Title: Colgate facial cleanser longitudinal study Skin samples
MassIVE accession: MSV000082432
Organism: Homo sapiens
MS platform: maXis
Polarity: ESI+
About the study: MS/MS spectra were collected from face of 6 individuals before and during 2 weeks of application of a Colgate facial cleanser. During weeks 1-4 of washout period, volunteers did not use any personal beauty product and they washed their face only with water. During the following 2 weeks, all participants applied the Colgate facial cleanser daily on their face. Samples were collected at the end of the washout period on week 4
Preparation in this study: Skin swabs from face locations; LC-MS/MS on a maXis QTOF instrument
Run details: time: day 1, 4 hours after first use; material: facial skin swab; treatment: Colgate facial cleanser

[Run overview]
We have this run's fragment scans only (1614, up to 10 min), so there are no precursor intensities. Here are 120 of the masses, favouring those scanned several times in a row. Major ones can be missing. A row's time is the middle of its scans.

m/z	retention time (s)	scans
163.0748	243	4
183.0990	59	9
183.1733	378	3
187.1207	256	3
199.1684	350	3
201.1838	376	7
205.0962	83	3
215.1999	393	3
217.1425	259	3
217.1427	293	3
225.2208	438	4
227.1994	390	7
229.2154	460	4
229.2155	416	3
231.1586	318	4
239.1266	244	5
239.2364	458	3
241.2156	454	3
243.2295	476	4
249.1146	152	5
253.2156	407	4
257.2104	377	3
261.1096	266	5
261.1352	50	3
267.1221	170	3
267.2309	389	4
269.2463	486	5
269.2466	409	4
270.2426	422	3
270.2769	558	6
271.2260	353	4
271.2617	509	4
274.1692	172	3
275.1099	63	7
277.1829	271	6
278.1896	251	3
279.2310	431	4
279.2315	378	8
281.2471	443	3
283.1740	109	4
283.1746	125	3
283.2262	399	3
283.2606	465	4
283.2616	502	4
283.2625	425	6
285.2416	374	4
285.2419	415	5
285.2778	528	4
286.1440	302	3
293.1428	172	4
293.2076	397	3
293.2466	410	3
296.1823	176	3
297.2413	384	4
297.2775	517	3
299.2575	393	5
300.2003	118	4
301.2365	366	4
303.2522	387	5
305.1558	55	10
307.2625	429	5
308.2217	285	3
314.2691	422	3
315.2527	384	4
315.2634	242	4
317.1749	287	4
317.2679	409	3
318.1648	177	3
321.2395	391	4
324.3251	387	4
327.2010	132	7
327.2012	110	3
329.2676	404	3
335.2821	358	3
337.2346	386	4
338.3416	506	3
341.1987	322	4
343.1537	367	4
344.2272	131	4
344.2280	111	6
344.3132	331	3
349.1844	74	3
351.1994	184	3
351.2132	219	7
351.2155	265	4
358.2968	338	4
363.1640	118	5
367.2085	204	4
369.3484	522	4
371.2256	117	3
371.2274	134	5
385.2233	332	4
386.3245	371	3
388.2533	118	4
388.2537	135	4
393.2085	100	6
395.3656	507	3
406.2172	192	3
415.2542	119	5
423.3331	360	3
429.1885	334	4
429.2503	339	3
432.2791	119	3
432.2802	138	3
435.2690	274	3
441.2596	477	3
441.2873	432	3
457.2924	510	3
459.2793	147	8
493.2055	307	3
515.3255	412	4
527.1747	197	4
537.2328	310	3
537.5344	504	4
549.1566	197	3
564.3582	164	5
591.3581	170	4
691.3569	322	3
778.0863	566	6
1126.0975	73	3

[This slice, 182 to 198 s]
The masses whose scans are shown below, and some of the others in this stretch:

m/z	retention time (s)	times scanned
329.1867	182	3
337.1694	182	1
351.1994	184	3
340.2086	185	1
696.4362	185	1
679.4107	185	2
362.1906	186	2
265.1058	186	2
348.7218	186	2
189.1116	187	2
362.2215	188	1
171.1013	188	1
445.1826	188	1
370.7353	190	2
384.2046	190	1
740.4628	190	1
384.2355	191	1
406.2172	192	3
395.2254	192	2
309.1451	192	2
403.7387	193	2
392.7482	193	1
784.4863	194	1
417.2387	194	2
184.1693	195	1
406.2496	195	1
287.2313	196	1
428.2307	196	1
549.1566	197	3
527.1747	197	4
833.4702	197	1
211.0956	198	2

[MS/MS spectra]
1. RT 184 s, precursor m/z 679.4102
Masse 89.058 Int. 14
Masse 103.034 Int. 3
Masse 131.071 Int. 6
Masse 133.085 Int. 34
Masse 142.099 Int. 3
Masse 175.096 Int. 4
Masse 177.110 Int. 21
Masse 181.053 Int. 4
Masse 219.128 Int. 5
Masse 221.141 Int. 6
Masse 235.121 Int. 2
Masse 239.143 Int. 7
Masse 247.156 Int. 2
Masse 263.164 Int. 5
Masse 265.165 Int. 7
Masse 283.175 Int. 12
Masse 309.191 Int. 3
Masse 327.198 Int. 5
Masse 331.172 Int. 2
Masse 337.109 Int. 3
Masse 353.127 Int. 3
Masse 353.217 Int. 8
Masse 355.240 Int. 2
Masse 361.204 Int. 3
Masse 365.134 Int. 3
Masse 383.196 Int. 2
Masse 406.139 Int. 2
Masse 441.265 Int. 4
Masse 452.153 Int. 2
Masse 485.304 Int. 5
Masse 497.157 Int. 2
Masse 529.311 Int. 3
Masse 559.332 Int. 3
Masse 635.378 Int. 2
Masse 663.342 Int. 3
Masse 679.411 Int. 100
[M+H]+ of C30H62O16, probably HO-PEG15-OH, OCCOCCOCCOCCOCCOCCOCCOCCOCCOCCOCCOCCOCCOCCOCCO. Class: Organooxygen compounds.
Assigned peaks:
m/z 679.411 precursor
m/z 559.332 C25H51O13+ (piece *COCCOCCOCCOCCOCCOCCOCCOCCOCCOCCOCCOCCO)
m/z 355.240 C27H31+
m/z 353.217 C16H33O8+ (piece *CCOCCOCCOCCOCCOCCOCCOCCO)
m/z 331.172 C16H27O7+
m/z 309.191 C14H29O7+ (piece *CCOCCOCCOCCOCCOCCOCCO)
m/z 283.175 C12H27O7+ (piece *OCCOCCOCCOCCOCCOCCO)
m/z 265.165 C12H25O6+ (piece *CCOCCOCCOCCOCCOCCO)
m/z 263.164 C16H23O3+
m/z 239.143 C17H19O+
m/z 177.110 C8H17O4+ (piece *CCOCCOCCOCCO)
m/z 175.096 C8H15O4+
m/z 133.085 C6H13O3+ (piece *CCOCCOCCO)
m/z 131.071 C6H11O3+
Ranked candidates for C30H62O16 [M+H]+:
HO-PEG15-OH, OCCOCCOCCOCCOCCOCCOCCOCCOCCOCCOCCOCCOCCOCCOCCO: 0.83
other: 0.17

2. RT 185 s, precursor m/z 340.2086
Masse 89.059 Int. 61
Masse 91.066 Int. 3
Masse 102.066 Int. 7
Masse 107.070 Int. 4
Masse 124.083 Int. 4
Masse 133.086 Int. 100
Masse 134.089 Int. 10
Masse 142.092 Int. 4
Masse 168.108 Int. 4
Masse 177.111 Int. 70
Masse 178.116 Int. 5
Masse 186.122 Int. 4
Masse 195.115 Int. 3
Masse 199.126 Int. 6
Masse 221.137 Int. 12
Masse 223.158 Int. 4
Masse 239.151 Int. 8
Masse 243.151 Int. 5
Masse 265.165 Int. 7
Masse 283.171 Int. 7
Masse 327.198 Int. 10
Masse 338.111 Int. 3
Ion formula probably C18H30NO5+. A better scan would help confirm this.

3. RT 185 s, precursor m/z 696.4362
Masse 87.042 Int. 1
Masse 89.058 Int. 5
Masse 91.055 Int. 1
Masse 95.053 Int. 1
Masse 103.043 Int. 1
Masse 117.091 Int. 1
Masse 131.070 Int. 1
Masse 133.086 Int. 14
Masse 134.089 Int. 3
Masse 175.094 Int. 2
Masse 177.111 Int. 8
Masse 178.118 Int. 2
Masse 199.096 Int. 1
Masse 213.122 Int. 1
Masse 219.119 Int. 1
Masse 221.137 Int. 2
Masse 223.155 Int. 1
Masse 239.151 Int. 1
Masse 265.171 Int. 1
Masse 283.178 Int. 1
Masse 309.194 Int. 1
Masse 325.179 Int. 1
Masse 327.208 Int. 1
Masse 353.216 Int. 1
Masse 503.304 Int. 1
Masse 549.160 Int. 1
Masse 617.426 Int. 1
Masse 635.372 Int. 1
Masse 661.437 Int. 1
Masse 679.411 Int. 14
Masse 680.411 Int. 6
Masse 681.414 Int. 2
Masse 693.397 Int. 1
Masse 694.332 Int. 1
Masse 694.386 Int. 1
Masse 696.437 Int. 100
Appears at about the same time as scan 1, and the two masses fit one molecule, C30H62O16, as [M+H]+ there and [M+NH4]+ here. [M+NH4]+ of C30H62O16, probably HO-PEG15-OH, OCCOCCOCCOCCOCCOCCOCCOCCOCCOCCOCCOCCOCCOCCOCCO. Class: Organooxygen compounds.
Assigned peaks:
m/z 696.437 precursor
m/z 679.411 C30H63O16+ loss of NH3
m/z 503.304 C22H47O12+ (piece *OCCOCCOCCOCCOCCOCCOCCOCCOCCOCCOCCO)
m/z 353.216 C16H33O8+ (piece *CCOCCOCCOCCOCCOCCOCCOCCO)
m/z 327.208 C25H27+
m/z 223.155 C10H23O5+ (piece *CCOCCOCCOCCOCCO)
m/z 221.137 C10H21O5+ (piece *CCOCCOCCOCCOCCO)
m/z 177.111 C8H17O4+ (piece *CCOCCOCCOCCO)
m/z 133.086 C6H13O3+ (piece *CCOCCOCCO)
m/z 117.091 C6H13O2+
m/z 89.058 C4H9O2+ (piece *CCOCCO)
Ranked candidates for C30H62O16 [M+NH4]+:
HO-PEG15-OH, OCCOCCOCCOCCOCCOCCOCCOCCOCCOCCOCCOCCOCCOCCOCCO: 0.74
other: 0.26

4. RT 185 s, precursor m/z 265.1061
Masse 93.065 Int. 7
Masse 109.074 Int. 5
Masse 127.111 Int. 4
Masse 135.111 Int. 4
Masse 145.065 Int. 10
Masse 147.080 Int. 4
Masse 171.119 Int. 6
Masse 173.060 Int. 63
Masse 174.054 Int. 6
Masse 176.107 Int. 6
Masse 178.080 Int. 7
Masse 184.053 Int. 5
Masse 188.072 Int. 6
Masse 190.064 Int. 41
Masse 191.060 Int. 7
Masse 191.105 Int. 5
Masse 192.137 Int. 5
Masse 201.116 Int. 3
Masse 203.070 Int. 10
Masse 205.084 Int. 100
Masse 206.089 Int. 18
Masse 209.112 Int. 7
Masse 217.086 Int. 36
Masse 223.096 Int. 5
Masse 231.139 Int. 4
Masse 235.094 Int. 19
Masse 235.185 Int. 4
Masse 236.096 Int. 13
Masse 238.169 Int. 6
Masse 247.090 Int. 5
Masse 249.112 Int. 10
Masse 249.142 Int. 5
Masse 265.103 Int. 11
Composition C14H17O5+; not identified further.
Assigned peaks:
m/z 235.094 C13H15O4+ loss of CH2O
m/z 223.096 C12H15O4+ loss of C2H2O
m/z 217.086 C13H13O3+ loss of CH4O2
m/z 205.084 C12H13O3+ loss of C2H4O2
m/z 203.070 C12H11O3+ loss of C2H6O2
m/z 173.060 C11H9O2+ loss of C3H8O3
m/z 147.080 C10H11O+
m/z 145.065 C10H9O+

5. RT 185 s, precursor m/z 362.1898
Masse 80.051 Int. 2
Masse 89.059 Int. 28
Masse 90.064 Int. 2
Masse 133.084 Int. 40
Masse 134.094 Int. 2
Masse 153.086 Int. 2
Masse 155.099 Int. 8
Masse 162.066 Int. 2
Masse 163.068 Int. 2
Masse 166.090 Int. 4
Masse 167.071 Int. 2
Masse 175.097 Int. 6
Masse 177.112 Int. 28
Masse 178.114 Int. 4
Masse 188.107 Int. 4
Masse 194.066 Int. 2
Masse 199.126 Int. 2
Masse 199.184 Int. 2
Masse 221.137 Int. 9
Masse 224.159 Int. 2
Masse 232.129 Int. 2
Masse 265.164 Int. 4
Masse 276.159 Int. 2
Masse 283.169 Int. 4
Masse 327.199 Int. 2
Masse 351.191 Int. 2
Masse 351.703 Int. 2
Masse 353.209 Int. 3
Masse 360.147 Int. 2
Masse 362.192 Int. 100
Ion formula probably C18H29NNaO5+. Another ion of the same compound would help confirm this.
Assigned peaks:
m/z 362.192 precursor
m/z 276.159 C16H22NO3+
m/z 232.129 C12H19NNaO2+
m/z 188.107 C12H14NO+
m/z 175.097 C8H15O4+
m/z 167.071 C9H11O3+
m/z 134.094 C7H13NNa+

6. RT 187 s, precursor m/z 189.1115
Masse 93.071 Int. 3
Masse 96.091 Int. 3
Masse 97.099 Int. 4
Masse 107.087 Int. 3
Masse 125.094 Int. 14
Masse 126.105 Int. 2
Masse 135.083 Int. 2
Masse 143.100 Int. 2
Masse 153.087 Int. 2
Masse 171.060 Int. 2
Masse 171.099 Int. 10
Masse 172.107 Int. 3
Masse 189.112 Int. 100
Composition C9H17O4+; not identified further. A better scan would help confirm this.

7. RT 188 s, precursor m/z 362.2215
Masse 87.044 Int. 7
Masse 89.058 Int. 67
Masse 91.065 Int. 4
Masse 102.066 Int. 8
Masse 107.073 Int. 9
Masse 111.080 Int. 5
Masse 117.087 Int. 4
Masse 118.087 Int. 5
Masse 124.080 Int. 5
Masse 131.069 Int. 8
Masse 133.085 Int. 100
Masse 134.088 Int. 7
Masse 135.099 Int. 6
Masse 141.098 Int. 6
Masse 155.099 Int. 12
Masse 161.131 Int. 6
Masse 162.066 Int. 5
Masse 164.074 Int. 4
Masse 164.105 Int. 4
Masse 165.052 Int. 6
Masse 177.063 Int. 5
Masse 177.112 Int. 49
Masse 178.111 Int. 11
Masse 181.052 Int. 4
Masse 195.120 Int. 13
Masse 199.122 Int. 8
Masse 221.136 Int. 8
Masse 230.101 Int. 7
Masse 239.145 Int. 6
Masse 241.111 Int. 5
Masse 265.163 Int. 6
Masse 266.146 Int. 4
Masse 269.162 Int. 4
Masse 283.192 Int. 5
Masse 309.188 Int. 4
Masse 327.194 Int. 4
Fragments with one fitting formula: 118.087 C5H12NO2+, 87.044 C4H7O2+. No formula scored well. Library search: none.

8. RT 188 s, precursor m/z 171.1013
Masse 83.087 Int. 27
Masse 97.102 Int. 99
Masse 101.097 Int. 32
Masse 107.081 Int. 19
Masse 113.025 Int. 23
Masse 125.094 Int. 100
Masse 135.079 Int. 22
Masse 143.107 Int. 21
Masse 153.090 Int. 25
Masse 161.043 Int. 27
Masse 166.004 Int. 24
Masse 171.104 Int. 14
Composition C9H15O3+; not identified further. A better scan would help confirm this.

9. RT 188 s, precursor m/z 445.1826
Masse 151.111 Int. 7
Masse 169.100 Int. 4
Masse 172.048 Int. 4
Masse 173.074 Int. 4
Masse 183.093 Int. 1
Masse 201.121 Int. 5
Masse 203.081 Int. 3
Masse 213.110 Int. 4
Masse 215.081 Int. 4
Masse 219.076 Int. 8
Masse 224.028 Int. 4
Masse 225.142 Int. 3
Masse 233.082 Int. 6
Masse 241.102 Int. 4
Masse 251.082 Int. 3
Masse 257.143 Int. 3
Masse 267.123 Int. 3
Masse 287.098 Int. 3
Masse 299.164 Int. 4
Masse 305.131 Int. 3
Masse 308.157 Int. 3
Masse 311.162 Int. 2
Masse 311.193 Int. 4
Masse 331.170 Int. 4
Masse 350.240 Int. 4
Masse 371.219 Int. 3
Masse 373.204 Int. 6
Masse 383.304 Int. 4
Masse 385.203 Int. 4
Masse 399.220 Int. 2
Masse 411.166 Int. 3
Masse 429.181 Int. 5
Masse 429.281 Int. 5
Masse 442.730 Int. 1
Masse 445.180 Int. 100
Ion formula probably C22H30NaO8+.

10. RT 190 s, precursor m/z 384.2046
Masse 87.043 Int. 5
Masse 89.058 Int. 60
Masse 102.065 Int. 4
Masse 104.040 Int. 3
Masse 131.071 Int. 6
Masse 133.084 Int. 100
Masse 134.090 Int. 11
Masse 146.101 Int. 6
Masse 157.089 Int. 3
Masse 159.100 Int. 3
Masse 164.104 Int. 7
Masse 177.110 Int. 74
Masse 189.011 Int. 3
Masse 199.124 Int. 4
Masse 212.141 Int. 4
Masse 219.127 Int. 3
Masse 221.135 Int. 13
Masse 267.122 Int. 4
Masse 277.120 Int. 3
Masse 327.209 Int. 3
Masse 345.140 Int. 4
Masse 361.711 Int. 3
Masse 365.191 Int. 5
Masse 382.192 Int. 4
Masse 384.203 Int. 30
Fragments with one fitting formula: 89.058 C4H9O2+, 87.043 C4H7O2+. No formula scored well. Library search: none.

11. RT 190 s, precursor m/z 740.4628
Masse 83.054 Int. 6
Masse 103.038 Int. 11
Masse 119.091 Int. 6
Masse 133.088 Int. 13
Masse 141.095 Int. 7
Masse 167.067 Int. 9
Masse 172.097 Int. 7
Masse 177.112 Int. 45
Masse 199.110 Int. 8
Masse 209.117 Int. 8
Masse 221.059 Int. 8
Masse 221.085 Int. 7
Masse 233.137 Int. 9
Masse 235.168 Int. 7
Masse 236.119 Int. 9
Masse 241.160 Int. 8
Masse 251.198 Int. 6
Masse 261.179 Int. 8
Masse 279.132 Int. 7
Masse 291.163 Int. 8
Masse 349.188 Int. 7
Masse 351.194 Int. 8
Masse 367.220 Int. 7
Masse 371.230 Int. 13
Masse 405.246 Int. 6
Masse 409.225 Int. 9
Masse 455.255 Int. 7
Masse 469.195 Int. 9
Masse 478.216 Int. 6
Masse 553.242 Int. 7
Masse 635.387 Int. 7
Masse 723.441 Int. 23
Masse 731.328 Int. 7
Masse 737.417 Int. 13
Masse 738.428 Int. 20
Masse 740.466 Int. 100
Ion formula probably C32H70NO17+.
Assigned peaks:
m/z 740.466 precursor
m/z 723.441 C32H67O17+ loss of NH3
m/z 405.246 C20H37O8+
m/z 351.194 C23H27O3+
m/z 251.198 C16H27O2+
m/z 235.168 C15H23O2+
m/z 233.137 C11H21O5+
m/z 221.059 C15H9O2+
m/z 209.117 C12H17O3+
m/z 199.110 C14H15O+
m/z 177.112 C8H17O4+
m/z 172.097 C8H14NO3+
m/z 103.038 C4H7O3+

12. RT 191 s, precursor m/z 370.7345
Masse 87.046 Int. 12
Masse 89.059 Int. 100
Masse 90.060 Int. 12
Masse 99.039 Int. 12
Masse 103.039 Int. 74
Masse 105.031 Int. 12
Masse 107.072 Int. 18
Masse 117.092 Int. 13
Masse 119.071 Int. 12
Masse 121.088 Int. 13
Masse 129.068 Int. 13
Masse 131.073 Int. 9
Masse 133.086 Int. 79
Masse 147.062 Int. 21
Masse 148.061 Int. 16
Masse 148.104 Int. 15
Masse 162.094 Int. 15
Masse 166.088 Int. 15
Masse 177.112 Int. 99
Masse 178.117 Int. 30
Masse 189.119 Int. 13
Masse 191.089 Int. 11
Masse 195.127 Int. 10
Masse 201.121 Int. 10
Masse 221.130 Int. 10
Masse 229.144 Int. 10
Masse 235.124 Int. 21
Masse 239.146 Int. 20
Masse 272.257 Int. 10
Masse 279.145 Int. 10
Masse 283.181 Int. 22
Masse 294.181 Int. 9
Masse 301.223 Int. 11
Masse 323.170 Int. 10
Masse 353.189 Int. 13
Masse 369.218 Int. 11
Fragments with one fitting formula: 119.071 C5H11O3+, 117.092 C6H13O2+, 103.039 C4H7O3+, 89.059 C4H9O2+. No formula scored well. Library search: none.

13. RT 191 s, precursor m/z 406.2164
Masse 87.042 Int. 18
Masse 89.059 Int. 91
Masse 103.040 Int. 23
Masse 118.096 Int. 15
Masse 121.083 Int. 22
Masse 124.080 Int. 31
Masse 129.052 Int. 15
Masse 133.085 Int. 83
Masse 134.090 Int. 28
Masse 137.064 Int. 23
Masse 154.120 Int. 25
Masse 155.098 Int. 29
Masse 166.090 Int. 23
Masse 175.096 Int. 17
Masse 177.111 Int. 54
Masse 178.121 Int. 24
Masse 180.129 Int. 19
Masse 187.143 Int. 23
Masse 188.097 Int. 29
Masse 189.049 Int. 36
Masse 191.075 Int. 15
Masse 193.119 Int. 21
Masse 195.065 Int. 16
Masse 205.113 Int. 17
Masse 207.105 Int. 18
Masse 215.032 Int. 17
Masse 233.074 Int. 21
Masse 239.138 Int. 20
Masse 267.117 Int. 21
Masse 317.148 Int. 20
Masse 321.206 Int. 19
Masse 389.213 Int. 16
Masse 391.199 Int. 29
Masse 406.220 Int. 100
Fragments with one fitting formula: 118.096 C4H12N3O+, 89.059 C4H9O2+. No formula scored well. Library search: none.

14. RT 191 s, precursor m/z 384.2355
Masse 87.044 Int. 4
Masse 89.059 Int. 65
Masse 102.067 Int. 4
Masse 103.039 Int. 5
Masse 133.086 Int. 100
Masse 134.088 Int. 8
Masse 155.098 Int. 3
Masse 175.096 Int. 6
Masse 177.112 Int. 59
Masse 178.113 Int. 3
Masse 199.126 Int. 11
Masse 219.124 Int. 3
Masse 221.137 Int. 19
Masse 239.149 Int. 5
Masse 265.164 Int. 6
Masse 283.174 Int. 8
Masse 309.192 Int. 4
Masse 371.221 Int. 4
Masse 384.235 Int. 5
Ion formula probably C18H35NNaO6+. Another ion of the same compound would help confirm this.
Assigned peaks:
m/z 384.235 precursor
m/z 265.164 C12H25O6+
m/z 239.149 C10H23O6+
m/z 221.137 C10H21O5+
m/z 177.112 C8H17O4+
m/z 175.096 C8H15O4+
m/z 133.086 C6H13O3+
m/z 103.039 C4H7O3+
m/z 89.059 C4H9O2+
m/z 87.044 C4H7O2+

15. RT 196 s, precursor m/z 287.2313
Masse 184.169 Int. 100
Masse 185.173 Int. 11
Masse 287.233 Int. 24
[M+H]+ of C15H30N2O3, probably carboxymethyl-dimethyl-[3-(octanoylamino)propyl]azanium, CCCCCCCC(=O)NCCC[N+](C)(C)CC(=O)[O-].
Assigned peaks:
m/z 287.233 precursor
m/z 184.169 C11H22NO+ (piece *CCCNC(=O)CCCCCCC)
Ranked candidates for C15H30N2O3 [M+H]+:
carboxymethyl-dimethyl-[3-(octanoylamino)propyl]azanium, CCCCCCCC(=O)NCCC[N+](C)(C)CC(=O)[O-]: 0.81
other: 0.19

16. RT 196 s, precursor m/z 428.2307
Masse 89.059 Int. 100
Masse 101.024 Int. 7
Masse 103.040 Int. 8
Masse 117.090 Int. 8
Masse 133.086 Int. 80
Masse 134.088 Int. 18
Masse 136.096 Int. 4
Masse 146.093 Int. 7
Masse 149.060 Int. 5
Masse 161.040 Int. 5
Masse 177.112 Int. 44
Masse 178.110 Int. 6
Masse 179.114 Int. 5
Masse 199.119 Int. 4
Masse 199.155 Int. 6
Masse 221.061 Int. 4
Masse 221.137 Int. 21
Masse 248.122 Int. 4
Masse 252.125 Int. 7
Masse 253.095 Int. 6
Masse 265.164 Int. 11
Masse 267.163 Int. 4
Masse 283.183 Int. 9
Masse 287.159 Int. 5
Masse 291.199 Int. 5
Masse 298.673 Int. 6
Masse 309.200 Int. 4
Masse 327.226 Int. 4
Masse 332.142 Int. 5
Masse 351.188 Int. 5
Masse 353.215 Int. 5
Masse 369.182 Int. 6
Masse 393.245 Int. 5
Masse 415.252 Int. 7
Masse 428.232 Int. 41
Fragments with one fitting formula: 101.024 C4H5O3+, 89.059 C4H9O2+. No formula scored well. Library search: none.

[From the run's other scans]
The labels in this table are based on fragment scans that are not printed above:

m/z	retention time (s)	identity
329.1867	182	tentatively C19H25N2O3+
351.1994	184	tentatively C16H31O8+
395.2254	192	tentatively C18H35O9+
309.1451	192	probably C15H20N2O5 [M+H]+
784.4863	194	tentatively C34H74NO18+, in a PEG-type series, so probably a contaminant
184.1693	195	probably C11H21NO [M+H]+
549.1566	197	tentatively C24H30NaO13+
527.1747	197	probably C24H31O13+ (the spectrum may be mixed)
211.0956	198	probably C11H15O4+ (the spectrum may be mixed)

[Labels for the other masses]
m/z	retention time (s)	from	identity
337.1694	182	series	probably a PEG-type polymer or detergent, one of a series with steps of C2H4O
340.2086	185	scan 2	tentatively C18H30NO5+, in a PEG-type series, so probably a contaminant
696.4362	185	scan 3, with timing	probably [M+NH4]+ of the molecule that gives 679.4107 (likely HO-PEG15-OH), usually a lab contaminant
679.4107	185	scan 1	likely HO-PEG15-OH, C30H62O16 [M+H]+, usually a lab contaminant
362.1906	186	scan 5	tentatively C18H29NNaO5+, in a PEG-type series, so probably a contaminant
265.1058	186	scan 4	C14H17O5+
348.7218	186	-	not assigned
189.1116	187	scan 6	probably C9H17O4+
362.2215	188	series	probably a PEG-type polymer or detergent, one of a series with steps of C2H4O
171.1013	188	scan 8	probably C9H15O3+
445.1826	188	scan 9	tentatively C22H30NaO8+
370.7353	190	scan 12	not assigned
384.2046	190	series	probably a PEG-type polymer or detergent, one of a series with steps of C2H4O
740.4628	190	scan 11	tentatively C32H70NO17+, in a PEG-type series, so probably a contaminant
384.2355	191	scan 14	tentatively C18H35NNaO6+, in a PEG-type series, so probably a contaminant
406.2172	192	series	probably a PEG-type polymer or detergent, one of a series with steps of C2H4O
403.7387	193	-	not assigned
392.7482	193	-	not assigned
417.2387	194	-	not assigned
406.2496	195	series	probably a PEG-type polymer or detergent, one of a series with steps of C2H4O
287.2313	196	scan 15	likely carboxymethyl-dimethyl-[3-(octanoylamino)propyl]azanium, C15H30N2O3 [M+H]+, usually a lab contaminant
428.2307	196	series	probably a PEG-type polymer or detergent, one of a series with steps of C2H4O
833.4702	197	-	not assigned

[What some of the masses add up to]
- At 185 s, 2 masses probably come from one molecule, likely HO-PEG15-OH (C30H62O16), usually a lab contaminant: 679.4107 [M+H]+ and 696.4362 [M+NH4]+.